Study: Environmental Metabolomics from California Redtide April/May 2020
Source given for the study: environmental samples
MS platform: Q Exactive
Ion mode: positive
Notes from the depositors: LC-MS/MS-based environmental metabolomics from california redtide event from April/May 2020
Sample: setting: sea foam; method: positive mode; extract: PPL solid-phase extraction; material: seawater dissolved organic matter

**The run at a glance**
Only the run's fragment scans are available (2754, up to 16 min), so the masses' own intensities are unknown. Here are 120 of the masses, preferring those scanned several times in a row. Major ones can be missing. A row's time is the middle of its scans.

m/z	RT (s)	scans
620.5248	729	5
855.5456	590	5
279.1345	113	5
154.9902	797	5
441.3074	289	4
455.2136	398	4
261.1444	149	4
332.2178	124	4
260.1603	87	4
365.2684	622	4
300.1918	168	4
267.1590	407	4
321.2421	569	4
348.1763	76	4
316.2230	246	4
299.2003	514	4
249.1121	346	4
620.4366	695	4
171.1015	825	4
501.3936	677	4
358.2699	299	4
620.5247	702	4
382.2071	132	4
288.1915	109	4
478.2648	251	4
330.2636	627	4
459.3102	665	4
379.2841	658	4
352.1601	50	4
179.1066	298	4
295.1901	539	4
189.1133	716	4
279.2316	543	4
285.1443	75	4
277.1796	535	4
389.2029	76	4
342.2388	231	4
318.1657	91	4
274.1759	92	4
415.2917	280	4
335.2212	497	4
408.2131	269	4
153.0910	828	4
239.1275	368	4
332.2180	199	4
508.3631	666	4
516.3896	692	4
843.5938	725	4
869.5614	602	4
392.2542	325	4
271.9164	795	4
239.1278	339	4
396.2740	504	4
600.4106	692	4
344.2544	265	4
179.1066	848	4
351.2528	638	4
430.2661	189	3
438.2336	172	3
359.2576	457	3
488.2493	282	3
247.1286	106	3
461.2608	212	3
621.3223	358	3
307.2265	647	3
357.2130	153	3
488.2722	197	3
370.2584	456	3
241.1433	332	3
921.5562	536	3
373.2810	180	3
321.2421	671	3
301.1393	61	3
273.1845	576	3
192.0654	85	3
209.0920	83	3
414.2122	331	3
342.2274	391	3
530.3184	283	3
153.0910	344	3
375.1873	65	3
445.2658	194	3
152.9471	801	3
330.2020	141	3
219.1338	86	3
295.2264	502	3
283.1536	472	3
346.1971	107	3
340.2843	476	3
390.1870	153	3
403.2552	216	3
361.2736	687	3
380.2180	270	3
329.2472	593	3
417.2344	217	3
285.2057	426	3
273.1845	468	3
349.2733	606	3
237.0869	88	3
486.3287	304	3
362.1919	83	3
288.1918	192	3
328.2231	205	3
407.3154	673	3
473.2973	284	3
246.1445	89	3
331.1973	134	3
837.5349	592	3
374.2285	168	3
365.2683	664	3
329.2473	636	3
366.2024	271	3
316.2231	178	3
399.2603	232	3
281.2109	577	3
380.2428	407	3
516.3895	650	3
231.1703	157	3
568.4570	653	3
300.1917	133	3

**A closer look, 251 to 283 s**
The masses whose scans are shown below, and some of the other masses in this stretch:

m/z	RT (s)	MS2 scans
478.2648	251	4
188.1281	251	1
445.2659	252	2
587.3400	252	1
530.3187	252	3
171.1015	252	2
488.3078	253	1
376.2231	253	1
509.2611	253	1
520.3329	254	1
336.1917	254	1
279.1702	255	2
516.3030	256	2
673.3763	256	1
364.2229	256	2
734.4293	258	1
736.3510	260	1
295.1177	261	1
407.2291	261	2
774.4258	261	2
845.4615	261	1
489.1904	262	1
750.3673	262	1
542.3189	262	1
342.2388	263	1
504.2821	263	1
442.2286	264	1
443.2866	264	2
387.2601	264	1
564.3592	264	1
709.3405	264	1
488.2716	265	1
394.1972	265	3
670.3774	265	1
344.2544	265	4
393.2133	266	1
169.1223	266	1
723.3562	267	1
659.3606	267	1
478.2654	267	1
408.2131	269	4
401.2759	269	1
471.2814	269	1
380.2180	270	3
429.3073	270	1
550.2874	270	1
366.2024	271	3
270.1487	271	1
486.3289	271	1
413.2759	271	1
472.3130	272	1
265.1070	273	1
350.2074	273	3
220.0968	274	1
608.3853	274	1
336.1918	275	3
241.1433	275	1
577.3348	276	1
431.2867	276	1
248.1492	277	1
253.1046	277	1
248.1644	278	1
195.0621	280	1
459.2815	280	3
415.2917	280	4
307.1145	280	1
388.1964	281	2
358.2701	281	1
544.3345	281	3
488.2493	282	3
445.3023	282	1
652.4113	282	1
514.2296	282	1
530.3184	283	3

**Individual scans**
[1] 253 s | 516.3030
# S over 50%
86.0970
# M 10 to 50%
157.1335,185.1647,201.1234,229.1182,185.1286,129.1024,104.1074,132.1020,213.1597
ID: Ion C23H42N5O8+, likely [M+H]+ of C23H41N5O8; structure open. Estimated probability 0.72.
Peak assignments: 86.0970 = C5H12N+ | 104.1074 = C5H14NO+ | 129.1024 = C6H13N2O+ | 132.1020 = C6H14NO2+ | 157.1335 = C8H17N2O+ | 185.1286 = C9H17N2O2+ | 185.1647 = C10H21N2O+ | 201.1234 = C9H17N2O3+ | 213.1597 = C11H21N2O2+ | 229.1182 = C10H17N2O4+

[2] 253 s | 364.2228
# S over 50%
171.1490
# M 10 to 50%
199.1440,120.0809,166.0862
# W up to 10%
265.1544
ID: Likely Val-Val-Phe, CC(C)C(N)C(=O)NC(C(=O)NC(Cc1ccccc1)C(=O)O)C(C)C or a close isomer (C19H29N3O4, [M+H]+). Estimated probability 0.75. Class: Polypeptides.
Peak assignments: 120.0809 = C8H10N+ | 166.0862 = C9H12NO2+ | 171.1490 = C9H19N2O+ | 199.1440 = C10H19N2O2+ | 265.1544 = C14H21N2O3+ (C5H9NO lost)

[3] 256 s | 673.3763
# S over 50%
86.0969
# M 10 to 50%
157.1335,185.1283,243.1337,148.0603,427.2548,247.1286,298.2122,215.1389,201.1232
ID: Tentatively CC(C)CC(NC(=O)C(N)CC(=O)O)C(=O)NC(C)C(=O)NC(CC(C)C)C(=O)NC(CC(C)C)C(=O)NC(CCC(=O)O)C(=O)O or a related isomer (C30H52N6O11, [M+H]+). Estimated probability 0.51.
Peak assignments: 86.0969 = C5H12N+ | 148.0603 = C5H10NO4+ | 157.1335 = C8H17N2O+ | 185.1283 = C9H17N2O2+ | 201.1232 = C9H17N2O3+ | 215.1389 = C10H19N2O3+ | 243.1337 = C11H19N2O4+ | 247.1286 = C10H19N2O5+ | 298.2122 = C15H28N3O3+

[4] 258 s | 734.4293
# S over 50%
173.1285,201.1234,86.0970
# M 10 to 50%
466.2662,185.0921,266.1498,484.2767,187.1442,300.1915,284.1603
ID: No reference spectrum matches. Formula: undetermined. By mass alone: 173.1285 C8H17N2O2+, 86.0970 C5H12N+. Often a marker: 86.0970 (leucine or isoleucine immonium); isomers are possible.

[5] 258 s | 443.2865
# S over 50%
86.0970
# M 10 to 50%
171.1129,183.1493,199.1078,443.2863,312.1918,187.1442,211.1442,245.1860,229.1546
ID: Ion C21H39N4O6+, likely [M+H]+ of C21H38N4O6; structure open. Estimated probability 0.99.
Peak assignments: 86.0970 = C5H12N+ | 171.1129 = C8H15N2O2+ | 183.1493 = C10H19N2O+ | 187.1442 = C9H19N2O2+ | 199.1078 = C9H15N2O3+ | 211.1442 = C11H19N2O2+ | 229.1546 = C11H21N2O3+ | 245.1860 = C12H25N2O3+ | 312.1918 = C15H26N3O4+ | 443.2863 = C21H39N4O6+ precursor

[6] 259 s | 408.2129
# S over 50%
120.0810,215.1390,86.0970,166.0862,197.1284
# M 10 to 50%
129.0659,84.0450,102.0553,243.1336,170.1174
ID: Tentatively Glu-Ile-Phe, CCC(C)C(NC(=O)C(N)CCC(=O)O)C(=O)NC(Cc1ccccc1)C(=O)O or a related isomer (C20H29N3O6, [M+H]+). Estimated probability 0.53. Class: Polypeptides.
Peak assignments: 84.0450 = C4H6NO+ | 86.0970 = C5H12N+ | 102.0553 = C4H8NO2+ | 120.0810 = C8H10N+ | 129.0659 = C5H9N2O2+ | 166.0862 = C9H12NO2+ | 170.1174 = C9H16NO2+ | 197.1284 = C10H17N2O2+ | 215.1390 = C10H19N2O3+ | 243.1336 = C11H19N2O4+

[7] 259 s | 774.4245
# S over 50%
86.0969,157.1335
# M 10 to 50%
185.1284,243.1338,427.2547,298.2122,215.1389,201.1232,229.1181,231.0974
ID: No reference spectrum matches. Formula: undetermined. By mass alone: 157.1335 C8H17N2O+, 86.0969 C5H12N+. Often a marker: 86.0969 (leucine or isoleucine immonium); isomers are possible.

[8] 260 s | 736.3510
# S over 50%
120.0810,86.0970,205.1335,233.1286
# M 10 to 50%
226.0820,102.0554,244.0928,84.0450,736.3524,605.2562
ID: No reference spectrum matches. Formula: undetermined. By mass alone: 120.0810 C8H10N+, 102.0554 C4H8NO2+, 86.0970 C5H12N+. Often a marker: 120.0810 (phenylalanine immonium), 86.0970 (leucine or isoleucine immonium); isomers are possible.

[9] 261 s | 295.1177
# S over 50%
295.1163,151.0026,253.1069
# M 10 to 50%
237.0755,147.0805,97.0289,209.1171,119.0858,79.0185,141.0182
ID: Best formula C15H18O6 as [M+H]+; not identified further.
Peak assignments: 79.0185 = C5H3O+ | 97.0289 = C5H5O2+ | 119.0858 = C9H11+ | 141.0182 = C6H5O4+ | 147.0805 = C10H11O+ | 209.1171 = C12H17O3+ (C3H2O3 lost) | 237.0755 = C12H13O5+ (C3H6O lost) | 253.1069 = C13H17O5+ (C2H2O lost) | 295.1163 = C15H19O6+ precursor

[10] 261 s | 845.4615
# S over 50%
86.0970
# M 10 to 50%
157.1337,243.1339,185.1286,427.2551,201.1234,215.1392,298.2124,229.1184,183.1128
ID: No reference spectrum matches. Formula: undetermined. By mass alone: 157.1337 C8H17N2O+, 86.0970 C5H12N+. Often a marker: 86.0970 (leucine or isoleucine immonium); isomers are possible.

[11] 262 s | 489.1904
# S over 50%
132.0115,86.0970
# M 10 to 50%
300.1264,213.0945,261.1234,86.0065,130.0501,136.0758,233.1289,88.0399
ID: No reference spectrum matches. Ranked ion formulas (unconfirmed): C21H33N2O9S+, score 0.15. By mass alone: 136.0758 C8H10NO+, 130.0501 C5H8NO3+, 88.0399 C3H6NO2+, 86.0970 C5H12N+. Often a marker: 136.0758 (tyrosine immonium), 86.0970 (leucine or isoleucine immonium); isomers are possible.

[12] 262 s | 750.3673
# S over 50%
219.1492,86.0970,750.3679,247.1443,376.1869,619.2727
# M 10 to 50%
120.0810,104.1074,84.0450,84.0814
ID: Ion C34H52N7O12+, likely [M+H]+ of C34H51N7O12; structure open. Estimated probability 0.99.
Peak assignments: 84.0450 = C4H6NO+ | 84.0814 = C5H10N+ | 86.0970 = C5H12N+ | 104.1074 = C5H14NO+ | 120.0810 = C8H10N+ | 219.1492 = C13H19N2O+ | 247.1443 = C14H19N2O2+ | 376.1869 = C19H26N3O5+ | 619.2727 = C28H39N6O10+ | 750.3679 = C34H52N7O12+ precursor

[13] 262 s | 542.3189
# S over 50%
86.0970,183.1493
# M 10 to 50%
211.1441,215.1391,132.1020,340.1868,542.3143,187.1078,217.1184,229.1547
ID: Best ion formula, uncertain: C25H44N5O8+. A better scan would help confirm this. Estimated probability 0.67.
Peak assignments: 86.0970 = C5H12N+ | 132.1020 = C6H14NO2+ | 183.1493 = C10H19N2O+ | 187.1078 = C8H15N2O3+ | 211.1441 = C11H19N2O2+ | 215.1391 = C10H19N2O3+ | 217.1184 = C9H17N2O4+ | 229.1547 = C11H21N2O3+ | 340.1868 = C16H26N3O5+ | 542.3143 = C25H44N5O8+ precursor

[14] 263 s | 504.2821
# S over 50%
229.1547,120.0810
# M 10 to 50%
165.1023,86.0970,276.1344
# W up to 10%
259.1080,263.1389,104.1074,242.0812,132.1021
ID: Composition C25H38N5O6+; not identified further. Estimated probability 1.00.
Peak assignments: 86.0970 = C5H12N+ | 104.1074 = C5H14NO+ | 120.0810 = C8H10N+ | 132.1021 = C6H14NO2+ | 165.1023 = C9H13N2O+ | 229.1547 = C11H21N2O3+ | 242.0812 = C14H12NO3+ | 259.1080 = C14H15N2O3+ | 263.1389 = C14H19N2O3+ | 276.1344 = C14H18N3O3+

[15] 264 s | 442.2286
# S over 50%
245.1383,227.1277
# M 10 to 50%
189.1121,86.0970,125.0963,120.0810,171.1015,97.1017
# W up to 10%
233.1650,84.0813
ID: Composition C18H36NO11+; not identified further. Estimated probability 1.00.
Peak assignments: 97.1017 = C7H13+ | 125.0963 = C8H13O+ | 171.1015 = C9H15O3+ | 189.1121 = C9H17O4+ | 227.1277 = C12H19O4+ | 245.1383 = C12H21O5+

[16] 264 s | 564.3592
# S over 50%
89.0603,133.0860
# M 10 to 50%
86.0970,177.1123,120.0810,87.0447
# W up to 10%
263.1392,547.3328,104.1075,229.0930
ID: Composition C24H54NO13+; not identified further. Estimated probability 1.00. Class: Organooxygen compounds.
Peak assignments: 87.0447 = C4H7O2+ | 89.0603 = C4H9O2+ | 177.1123 = C8H17O4+ | 229.0930 = C7H17O8+ | 547.3328 = C24H51O13+ (NH3 lost)

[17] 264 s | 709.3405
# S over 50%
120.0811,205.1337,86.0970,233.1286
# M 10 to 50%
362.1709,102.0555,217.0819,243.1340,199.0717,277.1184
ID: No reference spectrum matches. Formula: undetermined. By mass alone: 120.0811 C8H10N+, 102.0555 C4H8NO2+, 86.0970 C5H12N+. Often a marker: 120.0811 (phenylalanine immonium), 86.0970 (leucine or isoleucine immonium); isomers are possible.

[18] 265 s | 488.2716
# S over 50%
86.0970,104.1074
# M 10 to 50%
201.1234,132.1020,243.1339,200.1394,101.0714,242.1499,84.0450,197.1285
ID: Best ion formula, uncertain: C21H38N5O8+. The call may need more than this one scan. Estimated probability 0.66.
Peak assignments: 84.0450 = C4H6NO+ | 86.0970 = C5H12N+ | 101.0714 = C4H9N2O+ | 104.1074 = C5H14NO+ | 132.1020 = C6H14NO2+ | 197.1285 = C10H17N2O2+ | 200.1394 = C9H18N3O2+ | 201.1234 = C9H17N2O3+ | 242.1499 = C11H20N3O3+ | 243.1339 = C11H19N2O4+

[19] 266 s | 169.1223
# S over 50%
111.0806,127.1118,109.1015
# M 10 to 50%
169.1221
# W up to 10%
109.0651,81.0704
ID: Composition C10H17O2+; not identified further. Estimated probability 1.00.
Peak assignments: 81.0704 = C6H9+ (C4H8O2 lost) | 109.0651 = C7H9O+ (C3H8O lost) | 109.1015 = C8H13+ (C2H4O2 lost) | 111.0806 = C7H11O+ (C3H6O lost) | 127.1118 = C8H15O+ (C2H2O lost) | 169.1221 = C10H17O2+ precursor

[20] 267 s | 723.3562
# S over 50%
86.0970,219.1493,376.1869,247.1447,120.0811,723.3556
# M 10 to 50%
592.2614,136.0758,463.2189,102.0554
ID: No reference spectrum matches. Formula: undetermined. By mass alone: 136.0758 C8H10NO+, 120.0811 C8H10N+, 102.0554 C4H8NO2+, 86.0970 C5H12N+. Often a marker: 136.0758 (tyrosine immonium), 120.0811 (phenylalanine immonium), 86.0970 (leucine or isoleucine immonium); isomers are possible.

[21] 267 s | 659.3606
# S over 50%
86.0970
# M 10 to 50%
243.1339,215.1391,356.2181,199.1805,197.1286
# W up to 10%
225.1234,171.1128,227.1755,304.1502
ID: Ion C29H51N6O11+, likely [M+H]+ of C29H50N6O11; structure open. Estimated probability 0.97.
Peak assignments: 86.0970 = C5H12N+ | 171.1128 = C8H15N2O2+ | 197.1286 = C10H17N2O2+ | 199.1805 = C11H23N2O+ | 215.1391 = C10H19N2O3+ | 225.1234 = C11H17N2O3+ | 227.1755 = C12H23N2O2+ | 243.1339 = C11H19N2O4+ | 304.1502 = C12H22N3O6+ | 356.2181 = C17H30N3O5+

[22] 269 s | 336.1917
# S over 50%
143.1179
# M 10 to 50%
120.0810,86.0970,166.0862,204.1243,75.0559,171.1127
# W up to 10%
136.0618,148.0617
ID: Ion C17H26N3O4+, likely [M+H]+ of C17H25N3O4; structure open. Estimated probability 0.99.
Peak assignments: 75.0559 = C2H7N2O+ | 86.0970 = C5H12N+ | 120.0810 = C8H10N+ | 143.1179 = C7H15N2O+ | 166.0862 = C9H12NO2+ | 171.1127 = C8H15N2O2+ | 204.1243 = C9H18NO4+
Possible structures for C17H25N3O4 [M+H]+ (probability): Gly-Ile-Phe, CCC(C)C(NC(=O)CN)C(=O)NC(Cc1ccccc1)C(=O)O: 22% | Gly-Leu-Phe, CC(C)CC(NC(=O)CN)C(=O)NC(Cc1ccccc1)C(=O)O: 19% | something else: 59%

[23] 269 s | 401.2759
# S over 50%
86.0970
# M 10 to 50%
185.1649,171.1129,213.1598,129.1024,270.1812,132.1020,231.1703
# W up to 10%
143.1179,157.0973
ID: Ion C19H37N4O5+, likely [M+H]+ of C19H36N4O5; structure open. Estimated probability 0.97. Class: Polypeptides.
Peak assignments: 86.0970 = C5H12N+ | 129.1024 = C6H13N2O+ | 132.1020 = C6H14NO2+ | 143.1179 = C7H15N2O+ | 157.0973 = C7H13N2O2+ | 171.1129 = C8H15N2O2+ | 185.1649 = C10H21N2O+ | 213.1598 = C11H21N2O2+ | 231.1703 = C11H23N2O3+ | 270.1812 = C13H24N3O3+

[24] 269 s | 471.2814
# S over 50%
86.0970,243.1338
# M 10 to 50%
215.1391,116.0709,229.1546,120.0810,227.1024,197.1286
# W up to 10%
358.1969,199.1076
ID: Ion C22H39N4O7+, likely [M+H]+ of C22H38N4O7; structure open. Estimated probability 0.95.
Peak assignments: 86.0970 = C5H12N+ | 116.0709 = C5H10NO2+ | 120.0810 = C8H10N+ | 197.1286 = C10H17N2O2+ | 199.1076 = C9H15N2O3+ | 215.1391 = C10H19N2O3+ | 227.1024 = C10H15N2O4+ | 229.1546 = C11H21N2O3+ | 243.1338 = C11H19N2O4+ | 358.1969 = C16H28N3O6+

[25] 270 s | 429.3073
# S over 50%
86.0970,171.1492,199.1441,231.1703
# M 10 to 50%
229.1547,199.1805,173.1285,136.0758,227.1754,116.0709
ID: Ion C21H41N4O5+, likely [M+H]+ of C21H40N4O5; structure open. Estimated probability 0.90.
Peak assignments: 86.0970 = C5H12N+ | 116.0709 = C5H10NO2+ | 136.0758 = C8H10NO+ | 171.1492 = C9H19N2O+ | 173.1285 = C8H17N2O2+ | 199.1441 = C10H19N2O2+ | 199.1805 = C11H23N2O+ | 227.1754 = C12H23N2O2+ | 229.1547 = C11H21N2O3+ | 231.1703 = C11H23N2O3+

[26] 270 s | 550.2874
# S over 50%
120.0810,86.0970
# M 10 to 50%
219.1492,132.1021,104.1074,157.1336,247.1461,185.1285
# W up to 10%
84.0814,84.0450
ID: Ion C26H40N5O8+, likely [M+H]+ of C26H39N5O8; structure open. Estimated probability 0.89. Class: Polypeptides.
Peak assignments: 84.0450 = C4H6NO+ | 84.0814 = C5H10N+ | 86.0970 = C5H12N+ | 104.1074 = C5H14NO+ | 120.0810 = C8H10N+ | 132.1021 = C6H14NO2+ | 157.1336 = C8H17N2O+ | 185.1285 = C9H17N2O2+ | 219.1492 = C13H19N2O+

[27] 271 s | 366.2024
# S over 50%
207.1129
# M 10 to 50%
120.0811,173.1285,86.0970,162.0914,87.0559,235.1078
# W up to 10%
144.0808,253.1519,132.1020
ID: Ion C18H28N3O5+, likely [M+H]+ of C18H27N3O5; structure open. Estimated probability 0.97. Class: Polypeptides.
Peak assignments: 86.0970 = C5H12N+ | 87.0559 = C3H7N2O+ | 120.0811 = C8H10N+ | 132.1020 = C6H14NO2+ | 144.0808 = C10H10N+ | 162.0914 = C10H12NO+ | 173.1285 = C8H17N2O2+ | 207.1129 = C11H15N2O2+ | 235.1078 = C12H15N2O3+
Possible structures for C18H27N3O5 [M+H]+ (probability): Ser-Phe-Leu, CC(C)CC(NC(=O)C(Cc1ccccc1)NC(=O)C(N)CO)C(=O)O: 20% | Ser-Phe-Ile, CCC(C)C(NC(=O)C(Cc1ccccc1)NC(=O)C(N)CO)C(=O)O: 14% | something else: 66%

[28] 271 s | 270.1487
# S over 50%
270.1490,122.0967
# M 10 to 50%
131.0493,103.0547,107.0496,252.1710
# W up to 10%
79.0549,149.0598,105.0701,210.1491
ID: Ion C17H20NO2+, likely [M+H]+ of C17H19NO2; structure open. Estimated probability 0.88.
Peak assignments: 79.0549 = C6H7+ | 103.0547 = C8H7+ | 105.0701 = C8H9+ | 107.0496 = C7H7O+ | 122.0967 = C8H12N+ | 131.0493 = C9H7O+ | 149.0598 = C9H9O2+ | 270.1490 = C17H20NO2+ precursor

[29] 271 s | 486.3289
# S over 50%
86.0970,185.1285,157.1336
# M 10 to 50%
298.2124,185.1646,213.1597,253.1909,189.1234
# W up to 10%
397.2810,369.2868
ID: Tentatively CCC(C)C(N)C(=O)NC(C)C(=O)NC(C)C(=O)NC(CC(C)C)C(=O)NC(C(=O)O)C(C)C or a related isomer (C23H43N5O6, [M+H]+). Estimated probability 0.51.
Peak assignments: 86.0970 = C5H12N+ | 157.1336 = C8H17N2O+ | 185.1285 = C9H17N2O2+ | 185.1646 = C10H21N2O+ | 189.1234 = C8H17N2O3+ | 213.1597 = C11H21N2O2+ | 253.1909 = C14H25N2O2+ | 298.2124 = C15H28N3O3+ | 369.2868 = C19H37N4O3+ | 397.2810 = C20H37N4O4+ (C3H7NO2 lost)

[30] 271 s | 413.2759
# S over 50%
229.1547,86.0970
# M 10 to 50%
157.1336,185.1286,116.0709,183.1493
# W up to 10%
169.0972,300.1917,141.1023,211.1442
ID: Ion C20H37N4O5+, likely [M+H]+ of C20H36N4O5; structure open. Estimated probability 0.99. Class: Polypeptides.
Peak assignments: 86.0970 = C5H12N+ | 116.0709 = C5H10NO2+ | 141.1023 = C7H13N2O+ | 157.1336 = C8H17N2O+ | 169.0972 = C8H13N2O2+ | 183.1493 = C10H19N2O+ | 185.1286 = C9H17N2O2+ | 211.1442 = C11H19N2O2+ | 229.1547 = C11H21N2O3+ | 300.1917 = C14H26N3O4+

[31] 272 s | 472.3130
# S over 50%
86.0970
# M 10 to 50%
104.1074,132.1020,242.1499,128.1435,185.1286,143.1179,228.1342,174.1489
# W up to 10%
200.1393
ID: Ion C22H42N5O6+, likely [M+H]+ of C22H41N5O6; structure open. Estimated probability 0.79.
Peak assignments: 86.0970 = C5H12N+ | 104.1074 = C5H14NO+ | 128.1435 = C8H18N+ | 132.1020 = C6H14NO2+ | 143.1179 = C7H15N2O+ | 174.1489 = C9H20NO2+ | 185.1286 = C9H17N2O2+ | 200.1393 = C9H18N3O2+ | 228.1342 = C10H18N3O3+ | 242.1499 = C11H20N3O3+

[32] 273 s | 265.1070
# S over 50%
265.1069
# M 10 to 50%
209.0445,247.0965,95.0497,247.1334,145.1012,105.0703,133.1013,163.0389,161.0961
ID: Level 4: C14H17O5+.
Peak assignments: 95.0497 = C6H7O+ | 105.0703 = C8H9+ | 161.0961 = C11H13O+ | 163.0389 = C9H7O3+ | 209.0445 = C10H9O5+ (C4H8 lost) | 247.0965 = C14H15O4+ (H2O lost) | 265.1069 = C14H17O5+ precursor

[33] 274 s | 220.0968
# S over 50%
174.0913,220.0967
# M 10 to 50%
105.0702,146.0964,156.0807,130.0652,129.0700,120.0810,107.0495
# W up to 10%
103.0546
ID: Composition C12H14NO3+; not identified further. Estimated probability 0.98.
Peak assignments: 103.0546 = C8H7+ | 105.0702 = C8H9+ | 107.0495 = C7H7O+ | 120.0810 = C8H10N+ | 129.0700 = C10H9+ (C2H5NO3 lost) | 130.0652 = C9H8N+ (C3H6O3 lost) | 146.0964 = C10H12N+ (C2H2O3 lost) | 156.0807 = C11H10N+ (CH2O2 + H2O lost) | 174.0913 = C11H12NO+ (CH2O2 lost) | 220.0967 = C12H14NO3+ precursor

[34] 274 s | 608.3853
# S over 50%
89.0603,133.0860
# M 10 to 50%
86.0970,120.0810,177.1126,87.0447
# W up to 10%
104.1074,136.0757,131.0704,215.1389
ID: Composition C26H58NO14+; not identified further. Estimated probability 0.99. Class: Organooxygen compounds.
Peak assignments: 87.0447 = C4H7O2+ | 89.0603 = C4H9O2+ | 131.0704 = C6H11O3+ | 177.1126 = C8H17O4+

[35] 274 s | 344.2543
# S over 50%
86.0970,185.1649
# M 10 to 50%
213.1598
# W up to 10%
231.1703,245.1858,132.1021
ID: Tentatively Val-Leu-Ile, CCC(C)C(NC(=O)C(CC(C)C)NC(=O)C(N)C(C)C)C(=O)O or a related isomer (C17H33N3O4, [M+H]+). Estimated probability 0.51. Class: Polypeptides.
Peak assignments: 86.0970 = C5H12N+ | 132.1021 = C6H14NO2+ | 185.1649 = C10H21N2O+ | 213.1598 = C11H21N2O2+ | 231.1703 = C11H23N2O3+ | 245.1858 = C12H25N2O3+ (C5H9NO lost)

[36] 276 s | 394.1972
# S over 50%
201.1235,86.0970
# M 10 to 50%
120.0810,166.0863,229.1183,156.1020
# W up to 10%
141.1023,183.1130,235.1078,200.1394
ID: Tentatively Asp-Ile-Phe, CCC(C)C(NC(=O)C(N)CC(=O)O)C(=O)NC(Cc1ccccc1)C(=O)O or a related isomer (C19H27N3O6, [M+H]+). Estimated probability 0.50. Class: Polypeptides.
Peak assignments: 86.0970 = C5H12N+ | 120.0810 = C8H10N+ | 141.1023 = C7H13N2O+ | 156.1020 = C8H14NO2+ | 166.0863 = C9H12NO2+ | 183.1130 = C9H15N2O2+ | 200.1394 = C9H18N3O2+ | 201.1235 = C9H17N2O3+ | 229.1183 = C10H17N2O4+ | 235.1078 = C12H15N2O3+

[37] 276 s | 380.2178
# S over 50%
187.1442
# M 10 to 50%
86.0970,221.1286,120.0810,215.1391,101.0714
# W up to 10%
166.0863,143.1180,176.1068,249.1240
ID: Ion C19H30N3O5+, likely [M+H]+ of C19H29N3O5; structure open. Estimated probability 0.98.
Peak assignments: 86.0970 = C5H12N+ | 101.0714 = C4H9N2O+ | 120.0810 = C8H10N+ | 143.1180 = C7H15N2O+ | 166.0863 = C9H12NO2+ | 176.1068 = C11H14NO+ | 187.1442 = C9H19N2O2+ | 215.1391 = C10H19N2O3+ | 221.1286 = C12H17N2O2+ | 249.1240 = C13H17N2O3+
Possible structures for C19H29N3O5 [M+H]+ (probability): Thr-Phe-Ile, CCC(C)C(NC(=O)C(Cc1ccccc1)NC(=O)C(N)C(C)O)C(=O)O: 16% | Thr-Phe-Leu, CC(C)CC(NC(=O)C(Cc1ccccc1)NC(=O)C(N)C(C)O)C(=O)O: 5% | something else: 79%

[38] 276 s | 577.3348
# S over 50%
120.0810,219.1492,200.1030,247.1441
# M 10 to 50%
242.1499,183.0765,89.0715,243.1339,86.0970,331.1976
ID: Ion C28H45N6O7+, likely [M+H]+ of C28H44N6O7; structure open. Estimated probability 0.99. Class: Carboxylic acids and derivatives.
Peak assignments: 86.0970 = C5H12N+ | 89.0715 = C3H9N2O+ | 120.0810 = C8H10N+ | 183.0765 = C8H11N2O3+ | 200.1030 = C8H14N3O3+ | 219.1492 = C13H19N2O+ | 242.1499 = C11H20N3O3+ | 243.1339 = C11H19N2O4+ | 247.1441 = C14H19N2O2+ | 331.1976 = C14H27N4O5+

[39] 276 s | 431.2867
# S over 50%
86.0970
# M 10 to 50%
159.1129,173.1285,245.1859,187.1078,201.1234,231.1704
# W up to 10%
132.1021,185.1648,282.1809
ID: Ion C20H39N4O6+, likely [M+H]+ of C20H38N4O6; structure open. Estimated probability 0.97. Class: Polypeptides.
Peak assignments: 86.0970 = C5H12N+ | 132.1021 = C6H14NO2+ | 159.1129 = C7H15N2O2+ | 173.1285 = C8H17N2O2+ | 185.1648 = C10H21N2O+ | 187.1078 = C8H15N2O3+ | 201.1234 = C9H17N2O3+ | 231.1704 = C11H23N2O3+ | 245.1859 = C12H25N2O3+ | 282.1809 = C14H24N3O3+

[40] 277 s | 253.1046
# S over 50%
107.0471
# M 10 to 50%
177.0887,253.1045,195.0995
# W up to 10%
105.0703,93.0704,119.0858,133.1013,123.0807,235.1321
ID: Composition C11H18NaO5+; not identified further. This ion alone may not settle the call. Estimated probability 0.96.
Peak assignments: 93.0704 = C7H9+ | 105.0703 = C8H9+ | 107.0471 = C5H8NaO+ | 119.0858 = C9H11+ | 177.0887 = C9H14NaO2+ (C2H4O3 lost) | 195.0995 = C9H16NaO3+ (C2H2O2 lost) | 253.1045 = C11H18NaO5+ precursor

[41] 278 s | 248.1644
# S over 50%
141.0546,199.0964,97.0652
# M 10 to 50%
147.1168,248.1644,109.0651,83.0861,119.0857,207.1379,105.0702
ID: Composition C15H22NO2+; not identified further. This ion alone may not settle the call. Estimated probability 0.97.
Peak assignments: 83.0861 = C6H11+ | 97.0652 = C6H9O+ | 105.0702 = C8H9+ | 109.0651 = C7H9O+ | 119.0857 = C9H11+ | 147.1168 = C11H15+ | 207.1379 = C13H19O2+ (C2H3N lost) | 248.1644 = C15H22NO2+ precursor

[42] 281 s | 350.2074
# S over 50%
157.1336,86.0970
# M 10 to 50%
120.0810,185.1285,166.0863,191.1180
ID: Likely Ile-Ala-Phe, CCC(C)C(N)C(=O)NC(C)C(=O)NC(Cc1ccccc1)C(=O)O or a close isomer (C18H27N3O4, [M+H]+). Estimated probability 0.72. Class: Polypeptides.
Peak assignments: 86.0970 = C5H12N+ | 120.0810 = C8H10N+ | 157.1336 = C8H17N2O+ | 166.0863 = C9H12NO2+ | 185.1285 = C9H17N2O2+ | 191.1180 = C11H15N2O+

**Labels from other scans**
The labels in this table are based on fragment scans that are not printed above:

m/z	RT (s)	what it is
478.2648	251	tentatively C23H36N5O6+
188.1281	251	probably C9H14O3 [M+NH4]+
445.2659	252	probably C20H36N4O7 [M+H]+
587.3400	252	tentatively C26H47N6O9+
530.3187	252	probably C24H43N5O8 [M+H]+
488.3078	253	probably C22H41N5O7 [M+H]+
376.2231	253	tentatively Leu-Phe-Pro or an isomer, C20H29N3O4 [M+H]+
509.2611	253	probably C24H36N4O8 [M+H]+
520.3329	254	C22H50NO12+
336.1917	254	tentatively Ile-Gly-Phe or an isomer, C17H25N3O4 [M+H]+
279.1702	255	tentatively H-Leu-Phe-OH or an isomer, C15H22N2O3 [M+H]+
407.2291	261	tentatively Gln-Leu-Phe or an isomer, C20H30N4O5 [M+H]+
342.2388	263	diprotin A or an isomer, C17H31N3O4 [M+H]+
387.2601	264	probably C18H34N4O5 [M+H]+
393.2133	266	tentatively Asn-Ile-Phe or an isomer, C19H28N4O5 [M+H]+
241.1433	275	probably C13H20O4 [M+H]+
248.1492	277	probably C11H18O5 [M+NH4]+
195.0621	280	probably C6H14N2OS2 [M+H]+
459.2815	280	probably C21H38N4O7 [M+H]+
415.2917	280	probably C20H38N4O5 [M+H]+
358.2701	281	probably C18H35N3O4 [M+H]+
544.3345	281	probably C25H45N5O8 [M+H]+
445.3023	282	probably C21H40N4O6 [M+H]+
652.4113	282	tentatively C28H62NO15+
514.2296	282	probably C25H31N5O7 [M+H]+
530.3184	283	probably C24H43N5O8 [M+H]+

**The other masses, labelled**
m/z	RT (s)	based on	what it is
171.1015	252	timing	probably [M+H]+ of the molecule that gives 188.1281 (C9H14O3)
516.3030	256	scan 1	probably C23H41N5O8 [M+H]+
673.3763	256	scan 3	tentatively CC(C)CC(NC(=O)C(N)CC(=O)O)C(=O)NC(C)C(=O)NC(CC(C)C)C(=O)NC(CC(C)C)C(=O)NC(CCC(=O)O)C(=O)O or an isomer, C30H52N6O11 [M+H]+
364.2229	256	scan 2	likely Val-Val-Phe or an isomer, C19H29N3O4 [M+H]+
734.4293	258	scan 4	unlabelled
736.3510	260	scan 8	unlabelled
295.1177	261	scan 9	probably C15H18O6 [M+H]+
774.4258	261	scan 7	unlabelled
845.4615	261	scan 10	unlabelled
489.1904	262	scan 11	unlabelled
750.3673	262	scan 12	probably C34H51N7O12 [M+H]+
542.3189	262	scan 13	tentatively C25H44N5O8+
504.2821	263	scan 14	C25H38N5O6+
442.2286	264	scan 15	C18H36NO11+
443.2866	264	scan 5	probably C21H38N4O6 [M+H]+
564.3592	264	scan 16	C24H54NO13+
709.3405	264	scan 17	unlabelled
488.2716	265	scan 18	tentatively C21H38N5O8+
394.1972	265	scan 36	tentatively Asp-Ile-Phe or an isomer, C19H27N3O6 [M+H]+
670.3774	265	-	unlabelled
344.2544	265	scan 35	tentatively Val-Leu-Ile or an isomer, C17H33N3O4 [M+H]+
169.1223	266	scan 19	C10H17O2+
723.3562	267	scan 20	unlabelled
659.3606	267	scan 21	probably C29H50N6O11 [M+H]+
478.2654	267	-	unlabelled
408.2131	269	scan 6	tentatively Glu-Ile-Phe or an isomer, C20H29N3O6 [M+H]+
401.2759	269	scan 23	probably C19H36N4O5 [M+H]+
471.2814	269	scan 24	probably C22H38N4O7 [M+H]+
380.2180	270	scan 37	probably C19H29N3O5 [M+H]+
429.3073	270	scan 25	probably C21H40N4O5 [M+H]+
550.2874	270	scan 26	probably C26H39N5O8 [M+H]+
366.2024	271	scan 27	probably C18H27N3O5 [M+H]+
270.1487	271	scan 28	probably C17H19NO2 [M+H]+
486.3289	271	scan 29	tentatively CCC(C)C(N)C(=O)NC(C)C(=O)NC(C)C(=O)NC(CC(C)C)C(=O)NC(C(=O)O)C(C)C or an isomer, C23H43N5O6 [M+H]+
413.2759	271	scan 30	probably C20H36N4O5 [M+H]+
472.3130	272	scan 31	probably C22H41N5O6 [M+H]+
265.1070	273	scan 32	C14H17O5+
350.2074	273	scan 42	likely Ile-Ala-Phe or an isomer, C18H27N3O4 [M+H]+
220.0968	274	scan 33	C12H14NO3+
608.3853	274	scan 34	C26H58NO14+
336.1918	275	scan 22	probably C17H25N3O4 [M+H]+
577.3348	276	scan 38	probably C28H44N6O7 [M+H]+
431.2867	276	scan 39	probably C20H38N4O6 [M+H]+
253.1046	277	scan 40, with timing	probably [M+Na]+ of the molecule that gives 248.1492 (C11H18O5)
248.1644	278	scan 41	probably C15H22NO2+
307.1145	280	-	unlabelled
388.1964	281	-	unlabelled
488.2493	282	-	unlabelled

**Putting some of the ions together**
- At 251 s, 2 masses probably come from one molecule, C9H14O3: 188.1281 [M+NH4]+ and 171.1015 [M+H]+.
- At 277 s, 2 masses probably come from one molecule, C11H18O5: 248.1492 [M+NH4]+ and 253.1046 [M+Na]+.